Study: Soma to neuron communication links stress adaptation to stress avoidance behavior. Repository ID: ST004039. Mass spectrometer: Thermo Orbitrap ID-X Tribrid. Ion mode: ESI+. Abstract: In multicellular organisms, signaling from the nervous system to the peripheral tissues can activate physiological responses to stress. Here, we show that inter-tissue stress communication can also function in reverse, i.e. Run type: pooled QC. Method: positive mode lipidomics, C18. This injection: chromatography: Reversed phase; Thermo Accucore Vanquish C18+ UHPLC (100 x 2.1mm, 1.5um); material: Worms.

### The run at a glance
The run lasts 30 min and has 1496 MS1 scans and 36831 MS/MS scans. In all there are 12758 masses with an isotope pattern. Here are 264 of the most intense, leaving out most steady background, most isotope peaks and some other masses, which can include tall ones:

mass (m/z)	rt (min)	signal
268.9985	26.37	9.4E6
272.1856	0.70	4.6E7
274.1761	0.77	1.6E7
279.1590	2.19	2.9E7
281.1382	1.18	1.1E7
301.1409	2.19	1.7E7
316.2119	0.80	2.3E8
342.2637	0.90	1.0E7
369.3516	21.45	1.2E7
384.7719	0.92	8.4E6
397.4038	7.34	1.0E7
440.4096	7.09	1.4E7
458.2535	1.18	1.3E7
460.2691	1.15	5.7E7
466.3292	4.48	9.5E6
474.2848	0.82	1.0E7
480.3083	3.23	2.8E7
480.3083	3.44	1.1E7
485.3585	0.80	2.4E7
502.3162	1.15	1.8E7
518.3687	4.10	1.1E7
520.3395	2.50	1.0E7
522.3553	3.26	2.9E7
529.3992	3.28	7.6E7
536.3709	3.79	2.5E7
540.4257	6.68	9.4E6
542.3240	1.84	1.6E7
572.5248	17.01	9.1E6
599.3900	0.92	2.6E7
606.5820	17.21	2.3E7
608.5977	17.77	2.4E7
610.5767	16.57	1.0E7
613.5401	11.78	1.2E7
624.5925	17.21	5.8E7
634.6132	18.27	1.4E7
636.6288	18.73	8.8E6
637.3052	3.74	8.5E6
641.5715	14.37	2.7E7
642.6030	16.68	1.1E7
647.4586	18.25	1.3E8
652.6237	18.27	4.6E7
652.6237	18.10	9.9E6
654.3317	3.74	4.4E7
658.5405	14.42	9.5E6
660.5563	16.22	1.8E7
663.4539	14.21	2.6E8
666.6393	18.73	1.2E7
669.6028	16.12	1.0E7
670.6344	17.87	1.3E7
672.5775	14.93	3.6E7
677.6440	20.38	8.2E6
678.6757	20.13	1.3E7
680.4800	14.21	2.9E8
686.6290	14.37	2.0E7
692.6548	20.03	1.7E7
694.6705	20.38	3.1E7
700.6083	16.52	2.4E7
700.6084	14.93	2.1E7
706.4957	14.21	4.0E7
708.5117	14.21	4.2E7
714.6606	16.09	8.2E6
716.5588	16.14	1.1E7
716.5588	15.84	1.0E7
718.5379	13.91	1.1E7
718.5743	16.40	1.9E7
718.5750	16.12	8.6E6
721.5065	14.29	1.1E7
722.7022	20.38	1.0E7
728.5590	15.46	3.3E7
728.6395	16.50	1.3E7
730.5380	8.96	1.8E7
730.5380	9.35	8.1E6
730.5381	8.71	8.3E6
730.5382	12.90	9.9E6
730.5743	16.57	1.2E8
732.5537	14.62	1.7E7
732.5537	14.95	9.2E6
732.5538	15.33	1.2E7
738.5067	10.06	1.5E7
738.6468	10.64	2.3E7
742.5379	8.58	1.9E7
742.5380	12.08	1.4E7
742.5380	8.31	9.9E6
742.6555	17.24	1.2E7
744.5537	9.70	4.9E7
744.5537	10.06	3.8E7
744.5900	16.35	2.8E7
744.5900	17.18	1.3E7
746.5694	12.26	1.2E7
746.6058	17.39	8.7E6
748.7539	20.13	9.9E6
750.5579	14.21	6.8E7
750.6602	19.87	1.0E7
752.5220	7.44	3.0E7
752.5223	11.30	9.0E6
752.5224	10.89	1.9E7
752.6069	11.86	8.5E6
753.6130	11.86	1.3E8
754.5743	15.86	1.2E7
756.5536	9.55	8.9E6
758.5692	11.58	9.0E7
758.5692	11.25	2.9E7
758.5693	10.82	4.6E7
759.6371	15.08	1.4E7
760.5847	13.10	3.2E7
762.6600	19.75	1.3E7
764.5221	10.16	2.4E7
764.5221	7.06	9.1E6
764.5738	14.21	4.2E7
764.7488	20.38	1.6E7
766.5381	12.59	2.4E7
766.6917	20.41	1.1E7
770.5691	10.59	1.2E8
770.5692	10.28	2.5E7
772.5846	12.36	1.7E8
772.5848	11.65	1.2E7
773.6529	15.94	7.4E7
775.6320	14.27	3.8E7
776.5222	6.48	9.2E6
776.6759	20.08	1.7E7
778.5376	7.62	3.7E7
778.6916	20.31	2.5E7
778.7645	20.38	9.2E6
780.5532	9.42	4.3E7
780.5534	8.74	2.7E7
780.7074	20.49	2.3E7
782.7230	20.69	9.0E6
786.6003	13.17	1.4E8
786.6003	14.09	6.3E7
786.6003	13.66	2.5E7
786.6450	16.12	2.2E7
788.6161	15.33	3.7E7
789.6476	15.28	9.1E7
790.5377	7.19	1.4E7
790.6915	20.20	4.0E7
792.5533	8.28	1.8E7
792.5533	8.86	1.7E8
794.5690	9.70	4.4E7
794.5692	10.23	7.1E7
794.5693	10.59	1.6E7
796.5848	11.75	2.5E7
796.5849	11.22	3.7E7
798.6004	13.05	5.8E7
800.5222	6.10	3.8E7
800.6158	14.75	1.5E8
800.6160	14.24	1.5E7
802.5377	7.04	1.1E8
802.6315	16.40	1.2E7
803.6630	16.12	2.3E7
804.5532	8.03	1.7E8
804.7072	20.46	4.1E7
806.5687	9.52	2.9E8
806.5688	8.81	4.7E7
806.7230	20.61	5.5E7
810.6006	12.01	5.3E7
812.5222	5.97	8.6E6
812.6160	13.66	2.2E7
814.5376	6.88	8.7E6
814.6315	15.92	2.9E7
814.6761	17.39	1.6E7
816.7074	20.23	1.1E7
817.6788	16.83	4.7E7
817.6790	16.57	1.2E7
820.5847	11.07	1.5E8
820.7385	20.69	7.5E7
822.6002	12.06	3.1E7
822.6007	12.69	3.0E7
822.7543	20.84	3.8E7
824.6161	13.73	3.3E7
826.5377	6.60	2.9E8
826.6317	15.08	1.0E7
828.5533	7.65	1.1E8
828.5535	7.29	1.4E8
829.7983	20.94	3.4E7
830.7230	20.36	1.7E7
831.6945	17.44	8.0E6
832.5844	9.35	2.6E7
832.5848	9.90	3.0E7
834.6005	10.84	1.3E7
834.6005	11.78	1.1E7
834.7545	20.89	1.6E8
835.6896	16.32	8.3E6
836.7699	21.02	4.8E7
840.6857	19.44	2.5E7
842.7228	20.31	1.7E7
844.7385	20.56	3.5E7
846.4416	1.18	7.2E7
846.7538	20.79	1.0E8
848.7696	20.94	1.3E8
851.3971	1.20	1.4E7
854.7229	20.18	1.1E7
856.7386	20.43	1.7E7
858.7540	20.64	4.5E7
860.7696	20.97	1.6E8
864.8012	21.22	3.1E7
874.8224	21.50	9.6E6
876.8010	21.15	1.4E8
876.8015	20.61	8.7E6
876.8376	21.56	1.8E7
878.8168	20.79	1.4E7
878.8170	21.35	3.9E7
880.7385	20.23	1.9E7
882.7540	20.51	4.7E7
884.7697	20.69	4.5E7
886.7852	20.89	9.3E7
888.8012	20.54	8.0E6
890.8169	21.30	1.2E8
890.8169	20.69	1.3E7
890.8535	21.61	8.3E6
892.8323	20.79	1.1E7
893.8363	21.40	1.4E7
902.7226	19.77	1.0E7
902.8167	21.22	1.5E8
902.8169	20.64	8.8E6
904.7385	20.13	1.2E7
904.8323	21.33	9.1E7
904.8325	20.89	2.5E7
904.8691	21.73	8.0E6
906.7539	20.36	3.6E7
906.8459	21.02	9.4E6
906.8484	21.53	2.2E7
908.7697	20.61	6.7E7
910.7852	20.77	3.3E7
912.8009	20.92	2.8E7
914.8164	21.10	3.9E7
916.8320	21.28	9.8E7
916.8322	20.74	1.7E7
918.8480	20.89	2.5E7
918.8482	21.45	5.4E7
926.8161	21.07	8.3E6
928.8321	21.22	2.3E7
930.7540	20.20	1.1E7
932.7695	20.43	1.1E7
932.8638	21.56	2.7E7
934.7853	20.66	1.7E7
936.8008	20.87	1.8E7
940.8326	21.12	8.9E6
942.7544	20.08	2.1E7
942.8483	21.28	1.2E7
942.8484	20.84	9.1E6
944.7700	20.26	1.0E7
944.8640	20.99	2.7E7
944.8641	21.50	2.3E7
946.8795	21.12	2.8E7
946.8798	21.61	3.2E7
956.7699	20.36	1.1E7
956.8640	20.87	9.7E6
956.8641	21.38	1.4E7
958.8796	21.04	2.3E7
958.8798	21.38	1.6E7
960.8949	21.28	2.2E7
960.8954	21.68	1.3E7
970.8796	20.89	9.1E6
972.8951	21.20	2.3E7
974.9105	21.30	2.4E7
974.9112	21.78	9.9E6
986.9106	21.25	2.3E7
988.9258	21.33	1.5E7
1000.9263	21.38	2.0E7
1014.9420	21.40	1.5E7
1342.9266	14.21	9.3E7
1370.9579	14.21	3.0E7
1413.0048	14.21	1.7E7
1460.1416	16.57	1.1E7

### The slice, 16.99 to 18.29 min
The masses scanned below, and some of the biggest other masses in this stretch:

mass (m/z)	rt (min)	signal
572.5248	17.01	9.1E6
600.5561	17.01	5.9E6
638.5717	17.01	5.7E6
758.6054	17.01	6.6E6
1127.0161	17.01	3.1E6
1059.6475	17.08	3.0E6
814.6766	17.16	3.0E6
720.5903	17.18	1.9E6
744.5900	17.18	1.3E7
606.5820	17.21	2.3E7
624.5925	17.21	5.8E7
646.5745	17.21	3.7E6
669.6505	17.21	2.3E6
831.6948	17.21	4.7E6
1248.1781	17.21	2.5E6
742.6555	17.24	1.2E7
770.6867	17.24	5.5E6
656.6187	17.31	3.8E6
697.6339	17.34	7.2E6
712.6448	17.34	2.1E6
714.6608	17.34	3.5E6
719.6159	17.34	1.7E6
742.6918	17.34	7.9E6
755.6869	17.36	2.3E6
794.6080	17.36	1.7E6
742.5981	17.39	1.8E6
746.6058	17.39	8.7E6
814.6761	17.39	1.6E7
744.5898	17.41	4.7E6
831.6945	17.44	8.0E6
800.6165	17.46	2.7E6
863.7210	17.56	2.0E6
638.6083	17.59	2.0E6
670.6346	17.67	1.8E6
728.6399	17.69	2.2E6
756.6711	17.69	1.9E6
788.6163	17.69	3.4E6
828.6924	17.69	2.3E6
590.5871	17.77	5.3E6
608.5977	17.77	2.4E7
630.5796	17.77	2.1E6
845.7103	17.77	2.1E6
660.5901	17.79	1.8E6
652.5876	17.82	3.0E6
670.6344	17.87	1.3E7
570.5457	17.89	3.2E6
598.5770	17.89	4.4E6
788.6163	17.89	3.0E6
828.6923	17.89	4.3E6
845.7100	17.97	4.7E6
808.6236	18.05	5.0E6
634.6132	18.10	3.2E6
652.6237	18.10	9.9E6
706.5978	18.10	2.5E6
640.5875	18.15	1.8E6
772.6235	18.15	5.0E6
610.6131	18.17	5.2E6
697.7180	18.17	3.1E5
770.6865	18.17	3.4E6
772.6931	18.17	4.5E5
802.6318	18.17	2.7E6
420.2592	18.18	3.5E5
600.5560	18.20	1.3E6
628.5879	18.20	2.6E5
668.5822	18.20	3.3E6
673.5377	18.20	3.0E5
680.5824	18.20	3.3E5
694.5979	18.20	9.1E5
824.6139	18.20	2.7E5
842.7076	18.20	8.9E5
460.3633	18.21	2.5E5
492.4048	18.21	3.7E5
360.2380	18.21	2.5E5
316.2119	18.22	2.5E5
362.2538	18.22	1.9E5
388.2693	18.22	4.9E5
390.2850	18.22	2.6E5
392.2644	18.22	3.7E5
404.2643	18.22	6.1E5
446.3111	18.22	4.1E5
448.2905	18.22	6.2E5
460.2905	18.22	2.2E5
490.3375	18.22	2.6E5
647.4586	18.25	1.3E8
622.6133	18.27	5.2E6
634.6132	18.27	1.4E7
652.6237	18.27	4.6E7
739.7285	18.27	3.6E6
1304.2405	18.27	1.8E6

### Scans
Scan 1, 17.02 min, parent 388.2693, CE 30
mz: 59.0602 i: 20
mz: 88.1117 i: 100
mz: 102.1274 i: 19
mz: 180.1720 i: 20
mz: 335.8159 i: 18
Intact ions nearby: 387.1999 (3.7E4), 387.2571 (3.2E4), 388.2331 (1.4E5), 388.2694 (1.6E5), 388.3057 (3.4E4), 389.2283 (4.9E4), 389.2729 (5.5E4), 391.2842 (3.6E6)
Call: Best ion formula, uncertain: C20H38NO6+. Another ion of the same compound would help confirm this. The spectrum may be mixed.
Assigned peaks:
  102.1274: C6H16N+
  88.1117: C5H14N+

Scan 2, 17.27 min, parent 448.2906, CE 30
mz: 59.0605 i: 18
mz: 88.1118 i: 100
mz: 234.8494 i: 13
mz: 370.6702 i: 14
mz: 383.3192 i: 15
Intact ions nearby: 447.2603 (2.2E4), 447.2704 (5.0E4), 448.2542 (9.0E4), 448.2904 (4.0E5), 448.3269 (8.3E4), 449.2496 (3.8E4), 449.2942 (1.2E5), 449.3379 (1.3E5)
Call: Low-mass fragments fit 88.1118 C5H14N+, 59.0605 C2H7N2+.

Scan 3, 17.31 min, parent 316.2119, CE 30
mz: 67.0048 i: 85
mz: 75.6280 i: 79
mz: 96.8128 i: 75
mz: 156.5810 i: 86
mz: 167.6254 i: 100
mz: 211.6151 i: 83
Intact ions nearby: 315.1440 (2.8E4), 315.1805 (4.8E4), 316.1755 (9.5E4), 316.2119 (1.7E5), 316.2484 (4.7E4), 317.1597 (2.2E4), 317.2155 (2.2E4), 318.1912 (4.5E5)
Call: Best ion formula, uncertain: C16H30NO5+. A better scan would help confirm this. Much of the strong signal is not assigned to this ion.

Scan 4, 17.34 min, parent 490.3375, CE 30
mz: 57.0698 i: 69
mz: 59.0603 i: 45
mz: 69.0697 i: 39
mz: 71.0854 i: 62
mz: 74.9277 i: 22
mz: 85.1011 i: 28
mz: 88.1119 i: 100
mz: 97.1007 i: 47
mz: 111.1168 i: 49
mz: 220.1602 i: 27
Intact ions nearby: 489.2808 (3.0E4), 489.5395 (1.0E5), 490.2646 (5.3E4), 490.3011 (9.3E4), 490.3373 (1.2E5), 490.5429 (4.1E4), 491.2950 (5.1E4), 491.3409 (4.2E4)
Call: Ranked ion formulas (unconfirmed): C25H48NO8+ 0.77. If C25H48NO8+: fragments: 111.1168 C8H15+, 97.1007 C7H13+, 85.1011 C6H13+, 71.0854 C5H11+, 69.0697 C5H9+, 57.0698 C4H9+. The spectrum may be mixed.

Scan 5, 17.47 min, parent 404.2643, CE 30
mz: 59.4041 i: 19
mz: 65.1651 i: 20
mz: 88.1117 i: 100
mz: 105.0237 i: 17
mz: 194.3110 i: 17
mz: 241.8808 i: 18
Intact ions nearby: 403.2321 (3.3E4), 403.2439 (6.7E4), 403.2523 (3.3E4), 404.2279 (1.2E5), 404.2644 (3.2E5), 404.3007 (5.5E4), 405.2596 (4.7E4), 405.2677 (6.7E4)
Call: Best ion formula, uncertain: C20H38NO7+. Another ion of the same compound would help confirm this.
Assigned peaks:
  88.1117: C5H14N+

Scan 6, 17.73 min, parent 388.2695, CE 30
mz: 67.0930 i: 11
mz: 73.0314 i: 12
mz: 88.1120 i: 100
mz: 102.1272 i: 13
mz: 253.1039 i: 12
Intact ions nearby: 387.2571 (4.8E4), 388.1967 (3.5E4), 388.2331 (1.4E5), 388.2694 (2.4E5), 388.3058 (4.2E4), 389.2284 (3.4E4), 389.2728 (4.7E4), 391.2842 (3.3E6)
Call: Best ion formula, uncertain: C20H38NO6+. A better scan would help confirm this. The spectrum may be mixed.
Assigned peaks:
  102.1272: C6H16N+
  88.1120: C5H14N+

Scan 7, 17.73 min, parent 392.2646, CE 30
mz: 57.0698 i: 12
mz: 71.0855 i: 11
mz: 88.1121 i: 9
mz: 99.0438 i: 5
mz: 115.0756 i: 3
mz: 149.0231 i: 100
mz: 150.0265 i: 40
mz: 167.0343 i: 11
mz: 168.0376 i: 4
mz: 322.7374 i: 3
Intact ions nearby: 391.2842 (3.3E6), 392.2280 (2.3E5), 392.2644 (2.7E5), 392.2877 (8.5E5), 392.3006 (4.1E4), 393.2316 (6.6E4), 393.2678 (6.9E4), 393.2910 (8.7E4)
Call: Best ion formula, uncertain: C19H38NO7+. Another ion of the same compound would help confirm this. The spectrum may be mixed.
Assigned peaks:
  167.0343: C8H7O4+
  149.0231: C8H5O3+
  99.0438: C5H7O2+
  88.1121: C5H14N+
  71.0855: C5H11+
  57.0698: C4H9+

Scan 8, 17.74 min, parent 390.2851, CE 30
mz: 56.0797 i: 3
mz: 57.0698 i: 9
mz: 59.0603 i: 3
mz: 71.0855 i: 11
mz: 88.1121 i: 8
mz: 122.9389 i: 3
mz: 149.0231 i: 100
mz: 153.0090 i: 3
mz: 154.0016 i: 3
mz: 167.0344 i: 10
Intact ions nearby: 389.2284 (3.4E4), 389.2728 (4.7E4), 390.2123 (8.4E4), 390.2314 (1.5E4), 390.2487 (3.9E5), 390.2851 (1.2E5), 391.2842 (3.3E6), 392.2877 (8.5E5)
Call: Best ion formula, uncertain: C20H40NO6+. Another ion of the same compound would help confirm this. The spectrum may be mixed.
Assigned peaks:
  167.0344: C8H7O4+
  149.0231: C8H5O3+
  88.1121: C5H14N+
  71.0855: C5H11+
  57.0698: C4H9+

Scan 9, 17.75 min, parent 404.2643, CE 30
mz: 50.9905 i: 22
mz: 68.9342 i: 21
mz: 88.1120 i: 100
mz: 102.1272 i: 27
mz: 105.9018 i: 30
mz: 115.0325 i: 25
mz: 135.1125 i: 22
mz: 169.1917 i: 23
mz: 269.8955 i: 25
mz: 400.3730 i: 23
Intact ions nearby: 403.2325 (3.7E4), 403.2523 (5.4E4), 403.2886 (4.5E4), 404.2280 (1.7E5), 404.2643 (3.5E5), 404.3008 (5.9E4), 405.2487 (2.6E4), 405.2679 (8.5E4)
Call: Low-mass fragments fit 135.1125 C5H15N2O2+, 102.1272 C6H16N+, 88.1120 C5H14N+. Ranked ion formulas (unconfirmed): C20H38NO7+ 0.18.

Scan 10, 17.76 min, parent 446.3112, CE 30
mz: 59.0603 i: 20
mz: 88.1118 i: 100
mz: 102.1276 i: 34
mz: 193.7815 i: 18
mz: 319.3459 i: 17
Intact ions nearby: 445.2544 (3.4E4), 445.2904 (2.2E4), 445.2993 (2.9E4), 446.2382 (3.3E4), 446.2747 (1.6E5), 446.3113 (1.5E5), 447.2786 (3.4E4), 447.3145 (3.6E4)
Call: Low-mass fragments fit 102.1276 C6H16N+, 88.1118 C5H14N+, 59.0603 C2H7N2+. The spectrum may be mixed.

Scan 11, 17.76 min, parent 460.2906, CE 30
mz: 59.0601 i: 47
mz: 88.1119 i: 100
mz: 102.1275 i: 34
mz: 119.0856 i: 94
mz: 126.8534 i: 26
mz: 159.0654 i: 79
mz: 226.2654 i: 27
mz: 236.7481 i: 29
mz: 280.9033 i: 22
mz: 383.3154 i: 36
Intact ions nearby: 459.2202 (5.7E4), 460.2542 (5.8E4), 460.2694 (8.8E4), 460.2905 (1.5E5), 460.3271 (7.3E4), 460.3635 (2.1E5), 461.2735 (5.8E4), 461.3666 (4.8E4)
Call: Ranked ion formulas (unconfirmed): C23H42NO8+ 0.58. If C23H42NO8+: assigned product ions: 159.0654 C7H11O4+, 119.0856 C9H11+. The spectrum may be mixed.

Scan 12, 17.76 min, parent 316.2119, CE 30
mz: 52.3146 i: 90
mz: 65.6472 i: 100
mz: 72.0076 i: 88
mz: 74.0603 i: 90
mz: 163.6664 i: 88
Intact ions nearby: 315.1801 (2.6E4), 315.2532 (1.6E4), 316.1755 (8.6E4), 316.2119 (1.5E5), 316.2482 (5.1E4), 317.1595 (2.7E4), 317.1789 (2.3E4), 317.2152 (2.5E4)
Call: Best ion formula, uncertain: C16H30NO5+. A better scan would help confirm this. Much of the strong signal is not assigned to this ion.

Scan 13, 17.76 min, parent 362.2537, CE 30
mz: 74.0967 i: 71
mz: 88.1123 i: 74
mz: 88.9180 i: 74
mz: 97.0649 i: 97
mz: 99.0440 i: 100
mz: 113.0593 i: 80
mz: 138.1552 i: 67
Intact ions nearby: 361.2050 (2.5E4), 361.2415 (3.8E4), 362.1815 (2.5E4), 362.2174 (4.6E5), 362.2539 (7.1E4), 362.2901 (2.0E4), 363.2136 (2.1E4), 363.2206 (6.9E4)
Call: Best ion formula, uncertain: C18H36NO6+. The spectrum may be mixed.
Assigned peaks:
  113.0593: C6H9O2+
  99.0440: C5H7O2+
  97.0649: C6H9O+
  88.1123: C5H14N+
  74.0967: C4H12N+

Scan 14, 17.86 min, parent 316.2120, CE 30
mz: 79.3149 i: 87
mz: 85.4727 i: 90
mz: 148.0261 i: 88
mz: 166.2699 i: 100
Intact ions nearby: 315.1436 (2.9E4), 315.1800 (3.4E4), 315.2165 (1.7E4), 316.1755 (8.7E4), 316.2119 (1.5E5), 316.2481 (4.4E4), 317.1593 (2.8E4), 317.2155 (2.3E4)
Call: Best ion formula, uncertain: C16H30NO5+. A better scan would help confirm this. Much of the strong signal is not assigned to this ion.

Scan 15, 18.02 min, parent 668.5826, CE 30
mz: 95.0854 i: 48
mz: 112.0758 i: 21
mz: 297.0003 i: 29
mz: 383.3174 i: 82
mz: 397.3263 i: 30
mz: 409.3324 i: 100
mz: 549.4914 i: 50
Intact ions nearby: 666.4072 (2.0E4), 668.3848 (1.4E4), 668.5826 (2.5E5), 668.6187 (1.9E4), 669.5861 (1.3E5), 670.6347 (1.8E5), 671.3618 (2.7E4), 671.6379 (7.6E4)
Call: Ion formula C40H78NO6+; adduct and structure open.

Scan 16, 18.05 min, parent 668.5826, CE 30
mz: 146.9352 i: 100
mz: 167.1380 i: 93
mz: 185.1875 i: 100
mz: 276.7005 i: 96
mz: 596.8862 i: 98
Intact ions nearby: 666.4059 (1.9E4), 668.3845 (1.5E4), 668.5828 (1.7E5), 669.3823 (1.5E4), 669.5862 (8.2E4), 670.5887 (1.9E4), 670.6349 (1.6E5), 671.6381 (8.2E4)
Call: Likely inorganic or metal-containing ion.

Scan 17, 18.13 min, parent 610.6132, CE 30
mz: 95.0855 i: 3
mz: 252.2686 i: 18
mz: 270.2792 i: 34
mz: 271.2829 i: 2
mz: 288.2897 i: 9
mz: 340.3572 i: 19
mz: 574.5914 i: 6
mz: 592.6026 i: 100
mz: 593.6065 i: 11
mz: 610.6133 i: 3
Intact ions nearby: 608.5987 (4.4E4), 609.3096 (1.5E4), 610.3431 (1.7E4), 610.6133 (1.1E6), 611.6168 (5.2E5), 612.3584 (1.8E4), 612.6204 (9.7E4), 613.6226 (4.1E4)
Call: Likely formula C39H79NO3 ([M+H]+, ion C39H80NO3+).
Assigned peaks:
  610.6133: C39H80NO3+ precursor
  592.6026: C39H78NO2+ (loss of H2O)
  574.5914: C39H76NO+ (loss of 2 H2O)
  340.3572: C22H46NO+
  288.2897: C17H38NO2+
  270.2792: C17H36NO+
  252.2686: C17H34N+

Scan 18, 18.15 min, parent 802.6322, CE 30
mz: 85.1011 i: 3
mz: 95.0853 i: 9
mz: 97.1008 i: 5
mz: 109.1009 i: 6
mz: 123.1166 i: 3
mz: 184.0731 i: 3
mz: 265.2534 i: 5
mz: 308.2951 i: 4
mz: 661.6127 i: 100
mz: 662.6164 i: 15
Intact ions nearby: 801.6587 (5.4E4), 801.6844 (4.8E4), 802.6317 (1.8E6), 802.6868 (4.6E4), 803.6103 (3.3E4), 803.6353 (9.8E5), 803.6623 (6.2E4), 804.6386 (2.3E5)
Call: Lipid: PE 40:1 (C45H88NO8P, [M+H]+).
Assigned peaks:
  661.6127: C43H81O4+ (loss of C2H8NO4P)
  109.1009: C8H13+
  97.1008: C7H13+
  95.0853: C7H11+

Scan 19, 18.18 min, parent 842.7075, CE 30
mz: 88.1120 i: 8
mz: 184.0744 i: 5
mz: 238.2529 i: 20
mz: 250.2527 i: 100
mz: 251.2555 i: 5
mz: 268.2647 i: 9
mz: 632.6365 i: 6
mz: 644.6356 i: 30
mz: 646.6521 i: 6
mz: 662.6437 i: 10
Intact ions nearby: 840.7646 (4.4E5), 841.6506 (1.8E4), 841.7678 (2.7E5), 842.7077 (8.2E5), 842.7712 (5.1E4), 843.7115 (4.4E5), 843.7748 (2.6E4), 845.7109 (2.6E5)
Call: Lipid HexCer 43:1;O3 (C49H95NO9, [M+H]+); chains and positions are not fixed.
Assigned peaks:
  662.6437: C43H84NO3+ (loss of C6H12O6)
  250.2527: C17H32N+
  238.2529: C16H32N+
  88.1120: C5H14N+

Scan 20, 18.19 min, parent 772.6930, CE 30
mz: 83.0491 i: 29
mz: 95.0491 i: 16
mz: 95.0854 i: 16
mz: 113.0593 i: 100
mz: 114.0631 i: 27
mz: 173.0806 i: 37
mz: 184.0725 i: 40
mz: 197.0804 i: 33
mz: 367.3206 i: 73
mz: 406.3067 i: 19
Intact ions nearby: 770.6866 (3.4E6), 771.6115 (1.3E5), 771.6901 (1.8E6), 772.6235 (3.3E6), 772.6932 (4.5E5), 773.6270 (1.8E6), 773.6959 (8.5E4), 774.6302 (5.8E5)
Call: Low-mass fragments fit 173.0806 C8H13O4+, 113.0593 C6H9O2+, 95.0854 C7H11+, 95.0491 C6H7O+, 83.0491 C5H7O+. The spectrum may be mixed.

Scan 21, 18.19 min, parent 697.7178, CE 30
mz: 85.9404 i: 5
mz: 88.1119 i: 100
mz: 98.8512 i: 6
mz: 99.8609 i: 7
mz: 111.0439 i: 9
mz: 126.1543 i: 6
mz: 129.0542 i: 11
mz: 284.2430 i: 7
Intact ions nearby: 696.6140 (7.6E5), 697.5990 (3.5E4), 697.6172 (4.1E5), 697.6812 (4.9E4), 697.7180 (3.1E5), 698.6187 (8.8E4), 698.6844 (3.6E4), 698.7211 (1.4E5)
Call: Ranked ion formulas (unconfirmed): C44H93N2O3+ 0.77. If C44H93N2O3+: peaks explained: 129.0542 C6H9O3+, 111.0439 C6H7O2+, 88.1119 C5H14N+. The spectrum may be mixed.

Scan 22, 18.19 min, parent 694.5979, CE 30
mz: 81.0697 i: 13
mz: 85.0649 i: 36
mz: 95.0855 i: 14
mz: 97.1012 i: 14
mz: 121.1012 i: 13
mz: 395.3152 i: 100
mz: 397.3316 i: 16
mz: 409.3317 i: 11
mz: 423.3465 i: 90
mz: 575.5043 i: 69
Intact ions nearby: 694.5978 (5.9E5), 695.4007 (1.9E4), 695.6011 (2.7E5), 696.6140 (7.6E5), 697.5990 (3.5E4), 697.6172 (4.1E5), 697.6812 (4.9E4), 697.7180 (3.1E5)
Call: Ion formula C42H80NO6+; adduct and structure open.
Assigned peaks:
  575.5043: C40H65NO+•
  423.3465: C26H47O4+
  409.3317: C25H45O4+
  397.3316: C24H45O4+
  395.3152: C24H43O4+
  121.1012: C9H13+
  97.1012: C7H13+
  95.0855: C7H11+
  85.0649: C5H9O+
  81.0697: C6H9+

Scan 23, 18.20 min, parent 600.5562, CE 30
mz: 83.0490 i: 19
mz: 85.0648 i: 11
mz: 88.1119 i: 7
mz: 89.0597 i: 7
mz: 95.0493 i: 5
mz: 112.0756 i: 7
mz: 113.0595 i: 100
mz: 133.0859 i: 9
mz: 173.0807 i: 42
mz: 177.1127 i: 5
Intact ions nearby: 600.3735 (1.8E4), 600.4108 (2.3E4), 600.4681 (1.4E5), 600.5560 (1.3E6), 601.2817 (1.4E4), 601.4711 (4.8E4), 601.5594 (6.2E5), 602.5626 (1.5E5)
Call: Best ion formula, uncertain: C36H74NO5+.
Assigned peaks:
  173.0807: C8H13O4+
  113.0595: C6H9O2+
  95.0493: C6H7O+
  85.0648: C5H9O+
  83.0490: C5H7O+

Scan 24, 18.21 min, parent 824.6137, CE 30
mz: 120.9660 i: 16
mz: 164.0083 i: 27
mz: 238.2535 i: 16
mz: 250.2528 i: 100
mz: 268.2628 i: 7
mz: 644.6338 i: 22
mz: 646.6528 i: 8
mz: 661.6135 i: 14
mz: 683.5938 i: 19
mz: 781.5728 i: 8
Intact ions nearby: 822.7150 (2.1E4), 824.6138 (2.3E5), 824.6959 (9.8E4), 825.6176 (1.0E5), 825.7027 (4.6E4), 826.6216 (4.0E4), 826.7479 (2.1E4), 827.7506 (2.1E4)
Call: Best ion formula, uncertain: C45H88NNaO8P+.
Assigned peaks:
  781.5728: C43H83NaO8P+ (loss of C2H5N)
  683.5938: C43H80NaO4+ (loss of C2H8NO4P)
  661.6135: C43H81O4+ (loss of C2H7NNaO4P)
  644.6338: C43H82NO2+ (loss of C2H6NaO6P)
  268.2628: C17H34NO+
  250.2528: C17H32N+
  238.2535: C16H32N+
  164.0083: C2H8NNaO4P+

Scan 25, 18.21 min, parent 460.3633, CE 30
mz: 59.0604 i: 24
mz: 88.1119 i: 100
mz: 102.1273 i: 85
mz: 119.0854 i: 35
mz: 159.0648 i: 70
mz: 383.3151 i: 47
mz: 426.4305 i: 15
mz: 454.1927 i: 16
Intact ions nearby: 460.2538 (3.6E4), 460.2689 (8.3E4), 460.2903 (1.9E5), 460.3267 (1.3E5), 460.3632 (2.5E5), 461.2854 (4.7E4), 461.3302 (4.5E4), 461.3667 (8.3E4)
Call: Ion formula C25H50NO6+; adduct and structure open.
Assigned peaks:
  383.3151: C23H43O4+ (loss of C2H7NO2)
  159.0648: C7H11O4+
  119.0854: C9H11+

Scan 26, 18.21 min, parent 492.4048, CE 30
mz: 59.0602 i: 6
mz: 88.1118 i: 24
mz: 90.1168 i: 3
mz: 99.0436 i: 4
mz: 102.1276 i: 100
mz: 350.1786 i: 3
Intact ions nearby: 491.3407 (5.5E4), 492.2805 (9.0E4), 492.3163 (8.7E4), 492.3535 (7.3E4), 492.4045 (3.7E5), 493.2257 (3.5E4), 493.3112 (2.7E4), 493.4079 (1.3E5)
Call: Best ion formula, uncertain: C30H54NO4+.
Assigned peaks:
  102.1276: C6H16N+
  88.1118: C5H14N+

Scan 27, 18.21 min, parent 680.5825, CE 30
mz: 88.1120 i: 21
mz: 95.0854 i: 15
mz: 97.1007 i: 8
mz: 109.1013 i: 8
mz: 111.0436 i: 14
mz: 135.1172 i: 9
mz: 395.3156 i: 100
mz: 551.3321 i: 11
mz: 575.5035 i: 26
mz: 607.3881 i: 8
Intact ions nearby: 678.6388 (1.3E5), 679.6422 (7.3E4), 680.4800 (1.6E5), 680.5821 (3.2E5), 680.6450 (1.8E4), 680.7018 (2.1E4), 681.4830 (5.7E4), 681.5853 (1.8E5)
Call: Ion formula C41H78NO6+; adduct and structure open.
Assigned peaks:
  575.5035: C37H67O4+ (loss of C4H11NO2)
  395.3156: C24H43O4+
  135.1172: C10H15+
  111.0436: C6H7O2+
  109.1013: C8H13+
  97.1007: C7H13+
  95.0854: C7H11+

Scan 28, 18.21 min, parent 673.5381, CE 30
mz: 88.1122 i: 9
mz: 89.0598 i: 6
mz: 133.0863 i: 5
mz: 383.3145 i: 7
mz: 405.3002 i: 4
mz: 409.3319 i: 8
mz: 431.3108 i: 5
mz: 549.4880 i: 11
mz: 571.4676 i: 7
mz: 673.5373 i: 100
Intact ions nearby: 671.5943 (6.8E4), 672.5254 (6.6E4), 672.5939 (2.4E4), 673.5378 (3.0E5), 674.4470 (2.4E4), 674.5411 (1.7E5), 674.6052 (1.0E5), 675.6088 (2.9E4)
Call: Best ion formula, uncertain: C40H74NaO6+.
Assigned peaks:
  673.5373: C40H74NaO6+ precursor
  571.4676: C35H64NaO4+ (loss of C5H10O2)
  549.4880: C35H65O4+ (loss of C5H9NaO2)
  405.3002: C25H41O4+
  383.3145: C23H43O4+

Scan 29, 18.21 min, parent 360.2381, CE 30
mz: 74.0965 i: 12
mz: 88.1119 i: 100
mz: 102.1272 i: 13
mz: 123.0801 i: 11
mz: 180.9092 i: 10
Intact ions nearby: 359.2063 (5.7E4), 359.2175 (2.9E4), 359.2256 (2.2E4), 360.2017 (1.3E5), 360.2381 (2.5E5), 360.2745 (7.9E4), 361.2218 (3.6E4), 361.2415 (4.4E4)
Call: Best ion formula, uncertain: C18H34NO6+.
Assigned peaks:
  123.0801: C8H11O+
  102.1272: C6H16N+
  88.1119: C5H14N+
  74.0965: C4H12N+

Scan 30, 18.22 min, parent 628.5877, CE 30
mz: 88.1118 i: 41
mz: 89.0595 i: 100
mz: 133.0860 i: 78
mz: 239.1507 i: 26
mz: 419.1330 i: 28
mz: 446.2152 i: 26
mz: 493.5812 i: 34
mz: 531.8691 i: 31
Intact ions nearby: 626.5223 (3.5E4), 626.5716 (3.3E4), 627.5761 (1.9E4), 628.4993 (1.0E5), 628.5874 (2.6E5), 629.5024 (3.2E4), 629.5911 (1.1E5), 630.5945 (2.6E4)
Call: Ion formula C38H78NO5+; adduct and structure open. A better scan would help confirm this.

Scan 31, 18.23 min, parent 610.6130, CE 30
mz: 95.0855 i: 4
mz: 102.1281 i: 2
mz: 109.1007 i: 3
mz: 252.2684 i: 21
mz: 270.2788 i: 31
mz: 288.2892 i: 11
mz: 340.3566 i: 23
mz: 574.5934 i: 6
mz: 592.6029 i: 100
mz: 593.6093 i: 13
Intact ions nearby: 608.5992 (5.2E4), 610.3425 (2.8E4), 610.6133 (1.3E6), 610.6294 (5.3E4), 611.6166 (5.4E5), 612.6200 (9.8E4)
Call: Likely formula C39H79NO3 ([M+H]+, ion C39H80NO3+).
Assigned peaks:
  592.6029: C39H78NO2+ (loss of H2O)
  340.3566: C22H46NO+
  288.2892: C17H38NO2+
  270.2788: C17H36NO+
  252.2684: C17H34N+
  95.0855: C7H11+

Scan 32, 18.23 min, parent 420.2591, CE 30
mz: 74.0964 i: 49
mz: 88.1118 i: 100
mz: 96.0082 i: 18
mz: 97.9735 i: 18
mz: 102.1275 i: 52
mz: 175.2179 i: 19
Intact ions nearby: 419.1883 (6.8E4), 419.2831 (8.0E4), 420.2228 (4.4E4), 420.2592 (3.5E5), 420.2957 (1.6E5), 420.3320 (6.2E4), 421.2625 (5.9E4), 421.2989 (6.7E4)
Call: Best ion formula, uncertain: C20H38NO8+.
Assigned peaks:
  102.1275: C6H16N+
  96.0082: C4H2NO2+
  88.1118: C5H14N+
  74.0964: C4H12N+

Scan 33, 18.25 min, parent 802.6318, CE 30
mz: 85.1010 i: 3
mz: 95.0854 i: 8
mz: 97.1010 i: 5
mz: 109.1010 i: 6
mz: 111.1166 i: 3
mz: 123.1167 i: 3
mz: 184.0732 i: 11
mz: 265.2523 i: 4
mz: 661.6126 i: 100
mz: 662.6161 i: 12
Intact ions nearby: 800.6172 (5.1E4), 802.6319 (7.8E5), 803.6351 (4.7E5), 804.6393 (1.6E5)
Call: Ion formula C45H89NO8P+; adduct and structure open. Likely class: Glycerophospholipids.
Assigned peaks:
  661.6126: C43H81O4+ (loss of C2H8NO4P)
  265.2523: C18H33O+
  184.0732: C5H15NO4P+
  109.1010: C8H13+
  97.1010: C7H13+
  95.0854: C7H11+

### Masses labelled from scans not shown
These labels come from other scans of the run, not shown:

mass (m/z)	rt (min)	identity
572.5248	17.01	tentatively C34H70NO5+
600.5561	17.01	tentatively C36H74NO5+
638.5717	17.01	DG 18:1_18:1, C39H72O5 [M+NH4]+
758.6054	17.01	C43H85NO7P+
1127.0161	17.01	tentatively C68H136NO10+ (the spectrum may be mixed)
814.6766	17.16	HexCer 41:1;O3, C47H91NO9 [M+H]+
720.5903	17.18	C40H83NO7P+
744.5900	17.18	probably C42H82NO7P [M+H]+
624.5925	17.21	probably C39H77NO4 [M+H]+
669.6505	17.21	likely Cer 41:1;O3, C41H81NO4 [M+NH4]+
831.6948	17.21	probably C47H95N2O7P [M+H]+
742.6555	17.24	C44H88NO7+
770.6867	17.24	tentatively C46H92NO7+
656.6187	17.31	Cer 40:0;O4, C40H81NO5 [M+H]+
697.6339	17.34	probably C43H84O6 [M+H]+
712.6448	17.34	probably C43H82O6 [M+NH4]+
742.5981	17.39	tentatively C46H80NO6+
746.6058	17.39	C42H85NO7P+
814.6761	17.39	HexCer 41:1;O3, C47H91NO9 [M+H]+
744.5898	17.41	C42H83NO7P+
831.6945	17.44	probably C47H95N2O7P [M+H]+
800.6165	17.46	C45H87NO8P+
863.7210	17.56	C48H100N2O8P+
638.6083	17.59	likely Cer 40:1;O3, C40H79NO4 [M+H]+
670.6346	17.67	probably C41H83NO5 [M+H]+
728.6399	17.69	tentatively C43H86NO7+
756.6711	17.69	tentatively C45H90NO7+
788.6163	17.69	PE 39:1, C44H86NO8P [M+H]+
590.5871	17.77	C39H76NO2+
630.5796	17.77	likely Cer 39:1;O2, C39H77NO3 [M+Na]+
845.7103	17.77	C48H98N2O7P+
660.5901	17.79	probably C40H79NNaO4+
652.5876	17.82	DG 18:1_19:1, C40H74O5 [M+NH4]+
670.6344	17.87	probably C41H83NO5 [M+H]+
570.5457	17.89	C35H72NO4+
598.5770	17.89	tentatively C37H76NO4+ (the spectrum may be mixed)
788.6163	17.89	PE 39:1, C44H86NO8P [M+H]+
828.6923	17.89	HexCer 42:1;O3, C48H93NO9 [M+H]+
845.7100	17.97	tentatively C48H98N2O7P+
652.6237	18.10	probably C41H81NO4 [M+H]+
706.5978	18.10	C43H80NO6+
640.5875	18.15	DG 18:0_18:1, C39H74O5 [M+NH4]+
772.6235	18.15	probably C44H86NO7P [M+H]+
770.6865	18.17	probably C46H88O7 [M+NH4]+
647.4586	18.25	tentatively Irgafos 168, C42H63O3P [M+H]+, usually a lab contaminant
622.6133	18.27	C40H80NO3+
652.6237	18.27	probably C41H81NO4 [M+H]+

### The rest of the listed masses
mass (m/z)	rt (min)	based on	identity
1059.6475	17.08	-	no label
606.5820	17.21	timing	probably [M+H-H2O]+ of the molecule that gives 624.5925 (C39H77NO4)
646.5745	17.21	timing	probably [M+Na]+ of the molecule that gives 624.5925 (C39H77NO4)
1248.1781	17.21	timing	probably [2M+H]+ of the molecule that gives 624.5925 (C39H77NO4)
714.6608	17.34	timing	probably [M+NH4]+ of the molecule that gives 697.6339 (C43H84O6)
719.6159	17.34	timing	probably [M+Na]+ of the molecule that gives 697.6339 (C43H84O6)
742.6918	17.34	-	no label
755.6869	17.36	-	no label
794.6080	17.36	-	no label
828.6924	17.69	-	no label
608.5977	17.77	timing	probably [M+H]+ of the molecule that gives 630.5796 (likely Cer 39:1;O2)
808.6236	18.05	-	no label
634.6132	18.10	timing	probably [M+H-H2O]+ of the molecule that gives 652.6237 (C41H81NO4)
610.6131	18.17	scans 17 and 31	probably C39H79NO3 [M+H]+
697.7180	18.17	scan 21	no label
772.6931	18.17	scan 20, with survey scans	probably an isotope peak of 770.6865
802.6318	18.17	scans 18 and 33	PE 40:1, C45H88NO8P [M+H]+
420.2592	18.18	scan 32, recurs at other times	tentatively C20H38NO8+ (perhaps background, or a peak's tail)
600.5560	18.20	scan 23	tentatively C36H74NO5+
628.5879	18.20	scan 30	probably C38H78NO5+
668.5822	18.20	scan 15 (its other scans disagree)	probably C40H78NO6+
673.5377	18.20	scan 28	tentatively C40H74NaO6+
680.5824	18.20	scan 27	C41H78NO6+
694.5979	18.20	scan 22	C42H80NO6+
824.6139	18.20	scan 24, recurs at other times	tentatively C45H88NNaO8P+ (perhaps background, or a peak's tail)
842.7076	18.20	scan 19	HexCer 43:1;O3, C49H95NO9 [M+H]+
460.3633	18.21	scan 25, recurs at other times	C25H50NO6+ (perhaps background, or a peak's tail)
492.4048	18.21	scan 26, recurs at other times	tentatively C30H54NO4+ (perhaps background, or a peak's tail)
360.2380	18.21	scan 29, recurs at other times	tentatively C18H34NO6+ (perhaps background, or a peak's tail)
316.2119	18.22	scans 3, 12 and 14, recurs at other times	tentatively C16H30NO5+ (the spectrum may be mixed) (perhaps background, or a peak's tail)
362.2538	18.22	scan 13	tentatively C18H36NO6+ (the spectrum may be mixed)
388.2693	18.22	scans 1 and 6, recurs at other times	tentatively C20H38NO6+ (the spectrum may be mixed) (perhaps background, or a peak's tail)
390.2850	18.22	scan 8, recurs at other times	tentatively C20H40NO6+ (the spectrum may be mixed) (perhaps background, or a peak's tail)
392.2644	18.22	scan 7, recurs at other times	tentatively C19H38NO7+ (the spectrum may be mixed) (perhaps background, or a peak's tail)
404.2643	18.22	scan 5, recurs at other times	tentatively C20H38NO7+ (perhaps background, or a peak's tail)
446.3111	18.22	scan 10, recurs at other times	no label (perhaps background, or a peak's tail)
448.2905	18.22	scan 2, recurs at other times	no label (perhaps background, or a peak's tail)
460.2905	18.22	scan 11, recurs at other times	no label (perhaps background, or a peak's tail)
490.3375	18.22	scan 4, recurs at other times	no label (perhaps background, or a peak's tail)
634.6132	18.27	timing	probably [M+H-H2O]+ of the molecule that gives 652.6237 (C41H81NO4)
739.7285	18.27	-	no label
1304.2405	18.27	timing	probably [2M+H]+ of the molecule that gives 652.6237 (C41H81NO4)

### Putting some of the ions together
- At 17.21 min, 4 masses probably come from one molecule, C39H77NO4: 624.5925 [M+H]+, 646.5745 [M+Na]+, 606.5820 [M+H-H2O]+ and 1248.1781 [2M+H]+.
- At 17.34 min, 3 masses probably come from one molecule, C43H84O6: 697.6339 [M+H]+, 719.6159 [M+Na]+ and 714.6608 [M+NH4]+.
- At 17.77 min, 2 masses probably come from one molecule, likely Cer 39:1;O2 (C39H77NO3): 630.5796 [M+Na]+ and 608.5977 [M+H]+.
- At 18.10 min, 2 masses probably come from one molecule, C41H81NO4: 652.6237 [M+H]+ and 634.6132 [M+H-H2O]+.
- At 18.27 min, 3 masses probably come from one molecule, C41H81NO4: 652.6237 [M+H]+, 634.6132 [M+H-H2O]+ and 1304.2405 [2M+H]+.